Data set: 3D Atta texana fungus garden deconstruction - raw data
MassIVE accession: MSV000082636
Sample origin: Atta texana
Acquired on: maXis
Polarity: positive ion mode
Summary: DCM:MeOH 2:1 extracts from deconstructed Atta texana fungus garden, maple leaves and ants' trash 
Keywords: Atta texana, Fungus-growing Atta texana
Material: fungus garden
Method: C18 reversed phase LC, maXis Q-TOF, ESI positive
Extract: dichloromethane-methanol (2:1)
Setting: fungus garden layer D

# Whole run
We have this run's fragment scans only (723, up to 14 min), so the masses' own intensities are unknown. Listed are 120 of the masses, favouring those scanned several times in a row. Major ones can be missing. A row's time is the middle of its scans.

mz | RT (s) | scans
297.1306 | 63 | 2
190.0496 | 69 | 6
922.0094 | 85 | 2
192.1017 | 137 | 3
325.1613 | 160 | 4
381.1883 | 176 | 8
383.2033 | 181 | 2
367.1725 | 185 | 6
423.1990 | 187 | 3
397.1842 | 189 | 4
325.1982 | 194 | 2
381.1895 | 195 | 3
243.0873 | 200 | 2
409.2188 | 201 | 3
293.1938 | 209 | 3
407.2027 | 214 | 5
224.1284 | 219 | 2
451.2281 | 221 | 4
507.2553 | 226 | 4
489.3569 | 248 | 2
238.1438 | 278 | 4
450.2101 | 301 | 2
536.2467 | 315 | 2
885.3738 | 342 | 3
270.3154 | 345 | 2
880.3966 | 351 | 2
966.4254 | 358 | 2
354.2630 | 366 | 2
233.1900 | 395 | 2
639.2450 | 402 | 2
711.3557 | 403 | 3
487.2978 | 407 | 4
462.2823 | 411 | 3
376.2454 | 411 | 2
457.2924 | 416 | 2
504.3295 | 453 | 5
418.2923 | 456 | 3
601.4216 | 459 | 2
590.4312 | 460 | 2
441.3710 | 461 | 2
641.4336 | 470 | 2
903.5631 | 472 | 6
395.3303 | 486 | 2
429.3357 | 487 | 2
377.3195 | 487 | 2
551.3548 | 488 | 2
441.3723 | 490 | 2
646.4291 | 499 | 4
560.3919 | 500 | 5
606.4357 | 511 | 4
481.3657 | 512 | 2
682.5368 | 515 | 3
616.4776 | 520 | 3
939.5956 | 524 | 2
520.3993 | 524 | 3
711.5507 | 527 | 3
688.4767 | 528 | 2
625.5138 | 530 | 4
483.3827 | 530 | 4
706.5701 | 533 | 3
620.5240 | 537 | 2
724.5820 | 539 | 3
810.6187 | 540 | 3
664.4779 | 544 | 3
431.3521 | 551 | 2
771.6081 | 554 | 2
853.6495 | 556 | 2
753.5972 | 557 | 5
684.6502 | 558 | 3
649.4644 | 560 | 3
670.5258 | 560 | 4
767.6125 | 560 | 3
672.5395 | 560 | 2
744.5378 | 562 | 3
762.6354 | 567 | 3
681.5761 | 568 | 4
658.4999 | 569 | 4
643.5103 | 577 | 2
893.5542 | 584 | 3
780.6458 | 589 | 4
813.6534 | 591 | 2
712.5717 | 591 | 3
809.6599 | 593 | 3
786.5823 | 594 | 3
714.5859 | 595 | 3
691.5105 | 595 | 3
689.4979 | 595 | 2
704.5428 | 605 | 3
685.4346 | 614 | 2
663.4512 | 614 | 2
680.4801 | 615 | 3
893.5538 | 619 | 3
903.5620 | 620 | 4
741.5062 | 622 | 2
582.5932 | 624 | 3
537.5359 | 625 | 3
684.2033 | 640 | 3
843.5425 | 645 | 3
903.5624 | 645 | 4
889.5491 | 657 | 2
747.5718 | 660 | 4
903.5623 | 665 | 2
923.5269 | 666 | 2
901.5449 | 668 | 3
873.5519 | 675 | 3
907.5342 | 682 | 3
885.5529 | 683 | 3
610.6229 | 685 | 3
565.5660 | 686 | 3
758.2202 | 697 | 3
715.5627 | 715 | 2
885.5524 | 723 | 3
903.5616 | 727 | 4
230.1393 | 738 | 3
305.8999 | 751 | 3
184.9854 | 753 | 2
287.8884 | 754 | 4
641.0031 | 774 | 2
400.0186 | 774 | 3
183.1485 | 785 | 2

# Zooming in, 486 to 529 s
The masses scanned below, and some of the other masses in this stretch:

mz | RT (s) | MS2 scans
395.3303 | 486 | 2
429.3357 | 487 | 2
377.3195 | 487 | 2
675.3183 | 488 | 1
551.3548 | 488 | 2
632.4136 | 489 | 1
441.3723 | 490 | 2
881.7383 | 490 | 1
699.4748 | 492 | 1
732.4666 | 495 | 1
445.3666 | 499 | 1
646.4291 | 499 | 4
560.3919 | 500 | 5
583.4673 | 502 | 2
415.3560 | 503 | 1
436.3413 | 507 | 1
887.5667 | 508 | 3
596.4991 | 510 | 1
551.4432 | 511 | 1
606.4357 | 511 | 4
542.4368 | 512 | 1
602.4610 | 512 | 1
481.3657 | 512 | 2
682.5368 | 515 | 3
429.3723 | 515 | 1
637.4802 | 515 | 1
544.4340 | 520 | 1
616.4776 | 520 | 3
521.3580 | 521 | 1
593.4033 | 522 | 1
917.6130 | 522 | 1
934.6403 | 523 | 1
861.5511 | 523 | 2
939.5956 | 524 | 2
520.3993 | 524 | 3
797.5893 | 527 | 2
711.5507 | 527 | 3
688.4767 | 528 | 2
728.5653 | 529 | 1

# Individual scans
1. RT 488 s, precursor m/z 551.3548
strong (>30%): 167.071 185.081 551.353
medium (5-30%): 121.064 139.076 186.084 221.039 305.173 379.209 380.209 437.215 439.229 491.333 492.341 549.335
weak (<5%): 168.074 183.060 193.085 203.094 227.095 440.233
Ion C29H52NaO8+, likely [M+Na]+ of C29H52O8; structure open. (p = 0.83).
Peak assignments: 551.353: precursor; 491.333: C27H48NaO6+ loss of C2H4O2; 439.229: C21H36NaO8+; 437.215: C21H34NaO8+; 379.209: C19H32NaO6+; 305.173: C16H26NaO4+; 193.085: C11H13O3+; 185.081: C9H13O4+; 167.071: C9H11O3+; 121.064: C8H9O+

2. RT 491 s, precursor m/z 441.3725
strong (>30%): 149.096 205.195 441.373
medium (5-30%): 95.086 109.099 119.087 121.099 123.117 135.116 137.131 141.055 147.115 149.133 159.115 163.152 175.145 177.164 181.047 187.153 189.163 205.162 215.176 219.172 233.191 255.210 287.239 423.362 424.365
Composition C30H49O2+; not identified further. A better scan would help confirm this.

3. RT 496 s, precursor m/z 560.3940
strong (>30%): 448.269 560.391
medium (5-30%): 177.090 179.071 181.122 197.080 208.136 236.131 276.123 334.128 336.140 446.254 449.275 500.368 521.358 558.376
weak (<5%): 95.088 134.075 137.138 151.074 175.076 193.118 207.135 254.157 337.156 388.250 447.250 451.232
Ion formula probably C31H55NNaO6+. A better scan would help confirm this.

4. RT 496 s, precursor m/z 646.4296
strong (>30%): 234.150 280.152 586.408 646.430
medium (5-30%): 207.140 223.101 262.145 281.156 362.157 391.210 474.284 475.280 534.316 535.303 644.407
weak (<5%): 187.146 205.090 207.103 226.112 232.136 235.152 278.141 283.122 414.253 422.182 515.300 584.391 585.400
Ion formula probably C35H61NNaO8+. A better scan would help confirm this.

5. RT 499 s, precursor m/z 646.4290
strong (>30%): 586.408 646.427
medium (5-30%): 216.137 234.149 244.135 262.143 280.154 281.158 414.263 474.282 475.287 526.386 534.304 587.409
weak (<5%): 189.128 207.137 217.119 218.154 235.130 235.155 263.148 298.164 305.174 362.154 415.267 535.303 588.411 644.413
Ion C35H61NNaO8+, likely [M+Na]+ of C35H61NO8; structure open. (p = 0.73).
Peak assignments: 646.427: precursor; 534.304: C27H45NNaO8+; 474.282: C25H41NNaO6+; 414.263: C23H37NNaO4+; 305.174: C18H25O4+; 298.164: C15H24NO5+; 280.154: C15H22NO4+; 262.143: C15H20NO3+; 235.130: C12H20NaO3+; 234.149: C14H20NO2+; 218.154: C14H20NO+; 217.119: C12H18NaO2+; 216.137: C12H19NNaO+; 207.137: C13H19O2+; 189.128: C13H17O+

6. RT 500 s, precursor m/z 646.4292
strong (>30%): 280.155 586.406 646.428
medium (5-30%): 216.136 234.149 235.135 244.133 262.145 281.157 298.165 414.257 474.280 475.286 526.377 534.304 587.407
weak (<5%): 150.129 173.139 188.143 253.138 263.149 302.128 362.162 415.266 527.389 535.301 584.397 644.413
Ion formula probably C35H61NNaO8+. (p = 0.69).
Peak assignments: 646.428: precursor; 586.406: C33H57NNaO6+ loss of C2H4O2; 534.304: C27H45NNaO8+; 527.389: C28H56NaO7+; 474.280: C25H41NNaO6+; 415.266: C20H40NaO7+; 298.165: C15H24NO5+; 280.155: C15H22NO4+; 244.133: C15H18NO2+; 235.135: C17H17N+•; 234.149: C14H20NO2+; 216.136: C12H19NNaO+; 188.143: C13H18N+

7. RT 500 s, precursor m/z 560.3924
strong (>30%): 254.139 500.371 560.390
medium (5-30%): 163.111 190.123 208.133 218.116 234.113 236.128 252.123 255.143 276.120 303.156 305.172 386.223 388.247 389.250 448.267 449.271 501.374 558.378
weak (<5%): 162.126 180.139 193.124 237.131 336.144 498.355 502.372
Ion C31H55NNaO6+, likely [M+Na]+ of C31H55NO6; structure open. (p = 0.84).
Peak assignments: 560.390: precursor; 500.371: C29H51NNaO4+ loss of C2H4O2; 448.267: C23H39NNaO6+; 388.247: C21H35NNaO4+; 305.172: C16H26NaO4+; 303.156: C16H24NaO4+; 276.120: C13H19NNaO4+; 254.139: C13H20NO4+; 252.123: C13H18NO4+; 236.128: C13H18NO3+; 234.113: C13H16NO3+; 218.116: C13H16NO2+; 208.133: C12H18NO2+; 190.123: C12H16NO+; 180.139: C11H18NO+; 163.111: C11H15O+

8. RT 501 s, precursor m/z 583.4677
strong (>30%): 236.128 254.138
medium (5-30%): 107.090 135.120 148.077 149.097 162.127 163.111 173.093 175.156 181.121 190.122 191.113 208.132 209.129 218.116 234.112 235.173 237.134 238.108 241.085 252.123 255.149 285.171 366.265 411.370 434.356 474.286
Fragments with one fitting formula: 162.127 C11H16N+.

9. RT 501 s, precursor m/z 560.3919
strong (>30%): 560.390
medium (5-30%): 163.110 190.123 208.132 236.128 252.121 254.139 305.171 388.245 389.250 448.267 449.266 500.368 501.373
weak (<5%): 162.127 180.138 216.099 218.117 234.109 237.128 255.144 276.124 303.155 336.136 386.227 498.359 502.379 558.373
Ion C31H55NNaO6+, likely [M+Na]+ of C31H55NO6; structure open. (p = 0.84).
Peak assignments: 560.390: precursor; 448.267: C23H39NNaO6+; 388.245: C21H35NNaO4+; 305.171: C16H26NaO4+; 303.155: C16H24NaO4+; 276.124: C15H18NO4+; 254.139: C13H20NO4+; 236.128: C13H18NO3+; 234.109: C11H17NNaO3+; 218.117: C13H16NO2+; 216.099: C11H15NNaO2+; 208.132: C12H18NO2+; 190.123: C12H16NO+; 180.138: C11H18NO+; 162.127: C11H16N+

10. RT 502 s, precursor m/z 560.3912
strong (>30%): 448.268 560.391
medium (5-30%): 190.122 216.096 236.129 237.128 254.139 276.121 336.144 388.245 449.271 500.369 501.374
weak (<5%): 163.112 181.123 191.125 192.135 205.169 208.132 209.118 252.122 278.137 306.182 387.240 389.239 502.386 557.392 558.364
Ion C31H55NNaO6+, likely [M+Na]+ of C31H55NO6; structure open. (p = 0.79).
Peak assignments: 560.391: precursor; 502.386: C29H53NNaO4+ loss of C2H2O2; 500.369: C29H51NNaO4+ loss of C2H4O2; 448.268: C23H39NNaO6+; 388.245: C21H35NNaO4+; 278.137: C15H20NO4+; 276.121: C13H19NNaO4+; 254.139: C13H20NO4+; 252.122: C13H18NO4+; 237.128: C17H17O+; 236.129: C13H18NO3+; 208.132: C12H18NO2+; 192.135: C10H19NNaO+; 190.122: C12H16NO+; 181.123: C11H17O2+; 163.112: C11H15O+

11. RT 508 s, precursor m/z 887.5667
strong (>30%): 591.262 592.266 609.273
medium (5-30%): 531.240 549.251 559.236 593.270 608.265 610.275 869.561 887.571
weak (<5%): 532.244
Ion formula probably C55H75N4O6+. This spectrum alone may not be enough to confirm it. (p = 0.73).
Chance of each structure for C55H74N4O6 [M+H]+: Bacteriochlorophyll B, CC=C1c2cc3[nH]c4c(c3C)C(=O)C(C(=O)OC)c4c3nc(cc4[nH]c(cc(n2)C1C)c(C(C)=O)c4C)C(C)C3CCC(=O)OCC=C(C)CCCC(C)CCCC(C)CCCC(C)C, p=12%; C=Cc1c2[nH]c(c1C)C=C1NC(=C3c4[nH]c(c(C)c4C(=O)C3C(=O)OC)C=c3[nH]c(c(C=O)c3CC)=C2)C(CCC(=O)OCC=C(C)CCCC(C)CCCC(C)CCCC(C)C)C1C, p=4%; other, p=84%
Peak assignments: 887.571: precursor; 609.273: C35H37N4O6+; 608.265: C35H36N4O6+•; 591.262: C35H35N4O5+; 559.236: C34H31N4O4+; 549.251: C33H33N4O4+; 531.240: C33H31N4O3+

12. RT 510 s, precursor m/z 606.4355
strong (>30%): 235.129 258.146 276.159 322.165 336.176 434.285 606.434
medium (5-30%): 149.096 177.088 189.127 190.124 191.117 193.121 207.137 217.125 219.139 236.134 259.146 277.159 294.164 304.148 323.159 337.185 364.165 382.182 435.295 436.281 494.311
Ion formula probably C35H60NO7+. A better scan would help confirm this. (p = 0.80).
Peak assignments: 606.434: precursor; 494.311: C27H44NO7+; 435.295: C25H41NO5+•; 322.165: C17H24NO5+; 277.159: C20H21O+; 276.159: C16H22NO3+; 219.139: C14H19O2+; 207.137: C13H19O2+; 189.127: C13H17O+; 149.096: C10H13O+

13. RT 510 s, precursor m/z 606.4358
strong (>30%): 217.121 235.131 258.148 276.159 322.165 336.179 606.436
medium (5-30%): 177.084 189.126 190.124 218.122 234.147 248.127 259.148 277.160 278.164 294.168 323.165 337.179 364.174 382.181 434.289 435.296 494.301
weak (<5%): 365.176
Ion formula probably C35H60NO7+. A better scan would help confirm this. (p = 0.74).
Peak assignments: 606.436: precursor; 434.289: C25H40NO5+; 364.174: C19H26NO6+; 336.179: C18H26NO5+; 322.165: C17H24NO5+; 276.159: C16H22NO3+; 259.148: C20H19+; 258.148: C16H20NO2+; 248.127: C14H18NO3+; 234.147: C14H20NO2+; 217.121: C14H17O2+

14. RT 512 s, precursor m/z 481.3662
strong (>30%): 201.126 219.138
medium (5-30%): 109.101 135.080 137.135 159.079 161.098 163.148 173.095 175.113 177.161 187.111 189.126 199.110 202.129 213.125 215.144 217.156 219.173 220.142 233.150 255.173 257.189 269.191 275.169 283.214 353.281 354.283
Ion formula probably C32H49O3+. (p = 0.82).
Peak assignments: 269.191: C19H25O+; 257.189: C18H25O+; 255.173: C18H23O+; 219.173: C15H23O+; 219.138: C14H19O2+; 215.144: C15H19O+; 201.126: C14H17O+; 187.111: C13H15O+; 173.095: C12H13O+; 163.148: C12H19+; 135.080: C9H11O+; 109.101: C8H13+

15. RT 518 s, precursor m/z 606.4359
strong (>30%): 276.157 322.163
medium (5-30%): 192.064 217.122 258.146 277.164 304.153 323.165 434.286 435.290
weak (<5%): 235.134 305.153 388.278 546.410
Ion formula probably C35H60NO7+. A better scan would help confirm this.

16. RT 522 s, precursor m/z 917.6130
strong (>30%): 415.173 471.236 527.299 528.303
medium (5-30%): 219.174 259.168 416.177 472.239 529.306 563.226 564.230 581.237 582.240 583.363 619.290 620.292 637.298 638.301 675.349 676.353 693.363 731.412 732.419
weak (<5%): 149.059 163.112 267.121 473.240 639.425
[M+H]+ of C56H84O10; best candidate, uncertain: CC(C)(C)c1cc(CCC(=O)OCC(CO)(COC(=O)CCc2cc(C(C)(C)C)c(O)c(C(C)(C)C)c2)COC(=O)CCc2cc(C(C)(C)C)c(O)c(C(C)(C)C)c2)cc(C(C)(C)C)c1O. A better scan would help confirm this. (p = 0.60).
Chance of each structure for C56H84O10 [M+H]+: CC(C)(C)c1cc(CCC(=O)OCC(CO)(COC(=O)CCc2cc(C(C)(C)C)c(O)c(C(C)(C)C)c2)COC(=O)CCc2cc(C(C)(C)C)c(O)c(C(C)(C)C)c2)cc(C(C)(C)C)c1O, p=60%; other, p=40%
Peak assignments: 731.412: C44H59O9+; 693.363: C40H53O10+; 675.349: C40H51O9+; 639.425: C39H59O7+; 637.298: C36H45O10+; 619.290: C36H43O9+; 583.363: C35H51O7+; 581.237: C32H37O10+; 563.226: C32H35O9+; 527.299: C31H43O7+; 471.236: C27H35O7+; 415.173: C23H27O7+; 259.168: C17H23O2+; 219.174: C15H23O+; 163.112: C11H15O+; 149.059: C9H9O2+

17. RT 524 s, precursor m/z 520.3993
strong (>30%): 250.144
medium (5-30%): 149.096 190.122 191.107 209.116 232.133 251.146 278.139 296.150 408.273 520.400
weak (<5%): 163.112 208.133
Ranked ion formulas (unconfirmed): C31H54NO5+, score 0.87. If C31H54NO5+: fragment formulas: 408.273 C23H38NO5+, 296.150 C15H22NO5+, 278.139 C15H20NO4+, 250.144 C14H20NO3+, 232.133 C14H18NO2+, 209.116 C12H17O3+, 208.133 C12H18NO2+, 191.107 C12H15O2+, 190.122 C12H16NO+, 163.112 C11H15O+, 149.096 C10H13O+.

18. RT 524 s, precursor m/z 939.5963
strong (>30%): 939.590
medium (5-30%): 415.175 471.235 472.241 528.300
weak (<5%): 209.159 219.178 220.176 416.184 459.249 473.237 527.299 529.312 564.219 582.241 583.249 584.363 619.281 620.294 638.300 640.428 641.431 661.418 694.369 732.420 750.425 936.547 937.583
Elutes with scan 16, and the two masses fit one molecule, C56H84O10, as [M+H]+ there and [M+Na]+ here. [M+Na]+ of C56H84O10; best candidate, uncertain: CC(C)(C)c1cc(CCC(=O)OCC(CO)(COC(=O)CCc2cc(C(C)(C)C)c(O)c(C(C)(C)C)c2)COC(=O)CCc2cc(C(C)(C)C)c(O)c(C(C)(C)C)c2)cc(C(C)(C)C)c1O. Another ion of the same compound would help confirm this. (p = 0.54).
Peak assignments: 641.431: C44H58NaO2+; 583.249: C30H40NaO10+; 582.241: C30H39NaO10+•; 529.312: C29H46NaO7+; 471.235: C25H36NaO7+; 459.249: C28H36NaO4+; 416.184: C23H28O7+•; 415.175: C23H27O7+

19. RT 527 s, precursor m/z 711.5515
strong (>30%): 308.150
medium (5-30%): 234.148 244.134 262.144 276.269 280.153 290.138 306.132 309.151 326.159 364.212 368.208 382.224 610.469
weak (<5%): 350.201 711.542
Ranked ion formulas (unconfirmed): C40H75N2O8+, score 0.28.

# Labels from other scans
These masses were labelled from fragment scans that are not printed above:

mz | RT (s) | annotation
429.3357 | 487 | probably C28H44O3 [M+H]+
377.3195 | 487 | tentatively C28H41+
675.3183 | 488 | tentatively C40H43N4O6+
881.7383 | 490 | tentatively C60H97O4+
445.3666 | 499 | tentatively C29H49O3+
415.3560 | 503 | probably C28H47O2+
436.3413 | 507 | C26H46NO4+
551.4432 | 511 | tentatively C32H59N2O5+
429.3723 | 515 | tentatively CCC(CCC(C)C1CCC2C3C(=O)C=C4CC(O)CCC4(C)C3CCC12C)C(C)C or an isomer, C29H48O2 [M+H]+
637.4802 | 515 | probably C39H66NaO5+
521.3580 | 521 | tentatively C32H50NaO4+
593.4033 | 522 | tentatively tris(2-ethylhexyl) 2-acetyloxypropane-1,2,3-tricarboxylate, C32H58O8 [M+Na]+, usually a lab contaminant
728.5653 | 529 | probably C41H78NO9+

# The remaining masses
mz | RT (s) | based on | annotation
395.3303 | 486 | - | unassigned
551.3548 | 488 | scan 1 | probably C29H52O8 [M+Na]+
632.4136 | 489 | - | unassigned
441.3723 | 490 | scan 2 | probably C30H49O2+
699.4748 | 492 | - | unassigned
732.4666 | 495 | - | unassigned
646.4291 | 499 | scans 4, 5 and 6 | probably C35H61NO8 [M+Na]+
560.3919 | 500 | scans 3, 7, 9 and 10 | probably C31H55NO6 [M+Na]+
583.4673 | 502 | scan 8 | unassigned
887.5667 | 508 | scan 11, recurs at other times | tentatively C55H75N4O6+ (perhaps background, or a peak's tail)
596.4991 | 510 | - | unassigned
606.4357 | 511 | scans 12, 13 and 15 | tentatively C35H60NO7+
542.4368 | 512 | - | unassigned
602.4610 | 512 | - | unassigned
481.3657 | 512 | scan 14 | tentatively C32H49O3+
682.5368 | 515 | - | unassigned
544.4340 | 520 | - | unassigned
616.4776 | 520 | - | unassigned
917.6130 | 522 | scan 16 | tentatively CC(C)(C)c1cc(CCC(=O)OCC(CO)(COC(=O)CCc2cc(C(C)(C)C)c(O)c(C(C)(C)C)c2)COC(=O)CCc2cc(C(C)(C)C)c(O)c(C(C)(C)C)c2)cc(C(C)(C)C)c1O, C56H84O10 [M+H]+, usually a lab contaminant
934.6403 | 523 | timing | probably [M+NH4]+ of the molecule that gives 917.6130 (C56H84O10), usually a lab contaminant
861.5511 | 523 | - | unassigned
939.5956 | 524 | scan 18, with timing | probably [M+Na]+ of the molecule that gives 917.6130 (C56H84O10), usually a lab contaminant
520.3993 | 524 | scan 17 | unassigned
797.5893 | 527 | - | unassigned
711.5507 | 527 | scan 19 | unassigned
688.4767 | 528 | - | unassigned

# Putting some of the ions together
- At 522 s, 3 masses probably come from one molecule, tentatively CC(C)(C)c1cc(CCC(=O)OCC(CO)(COC(=O)CCc2cc(C(C)(C)C)c(O)c(C(C)(C)C)c2)COC(=O)CCc2cc(C(C)(C)C)c(O)c(C(C)(C)C)c2)cc(C(C)(C)C)c1O (C56H84O10), usually a lab contaminant: 917.6130 [M+H]+, 939.5956 [M+Na]+ and 934.6403 [M+NH4]+.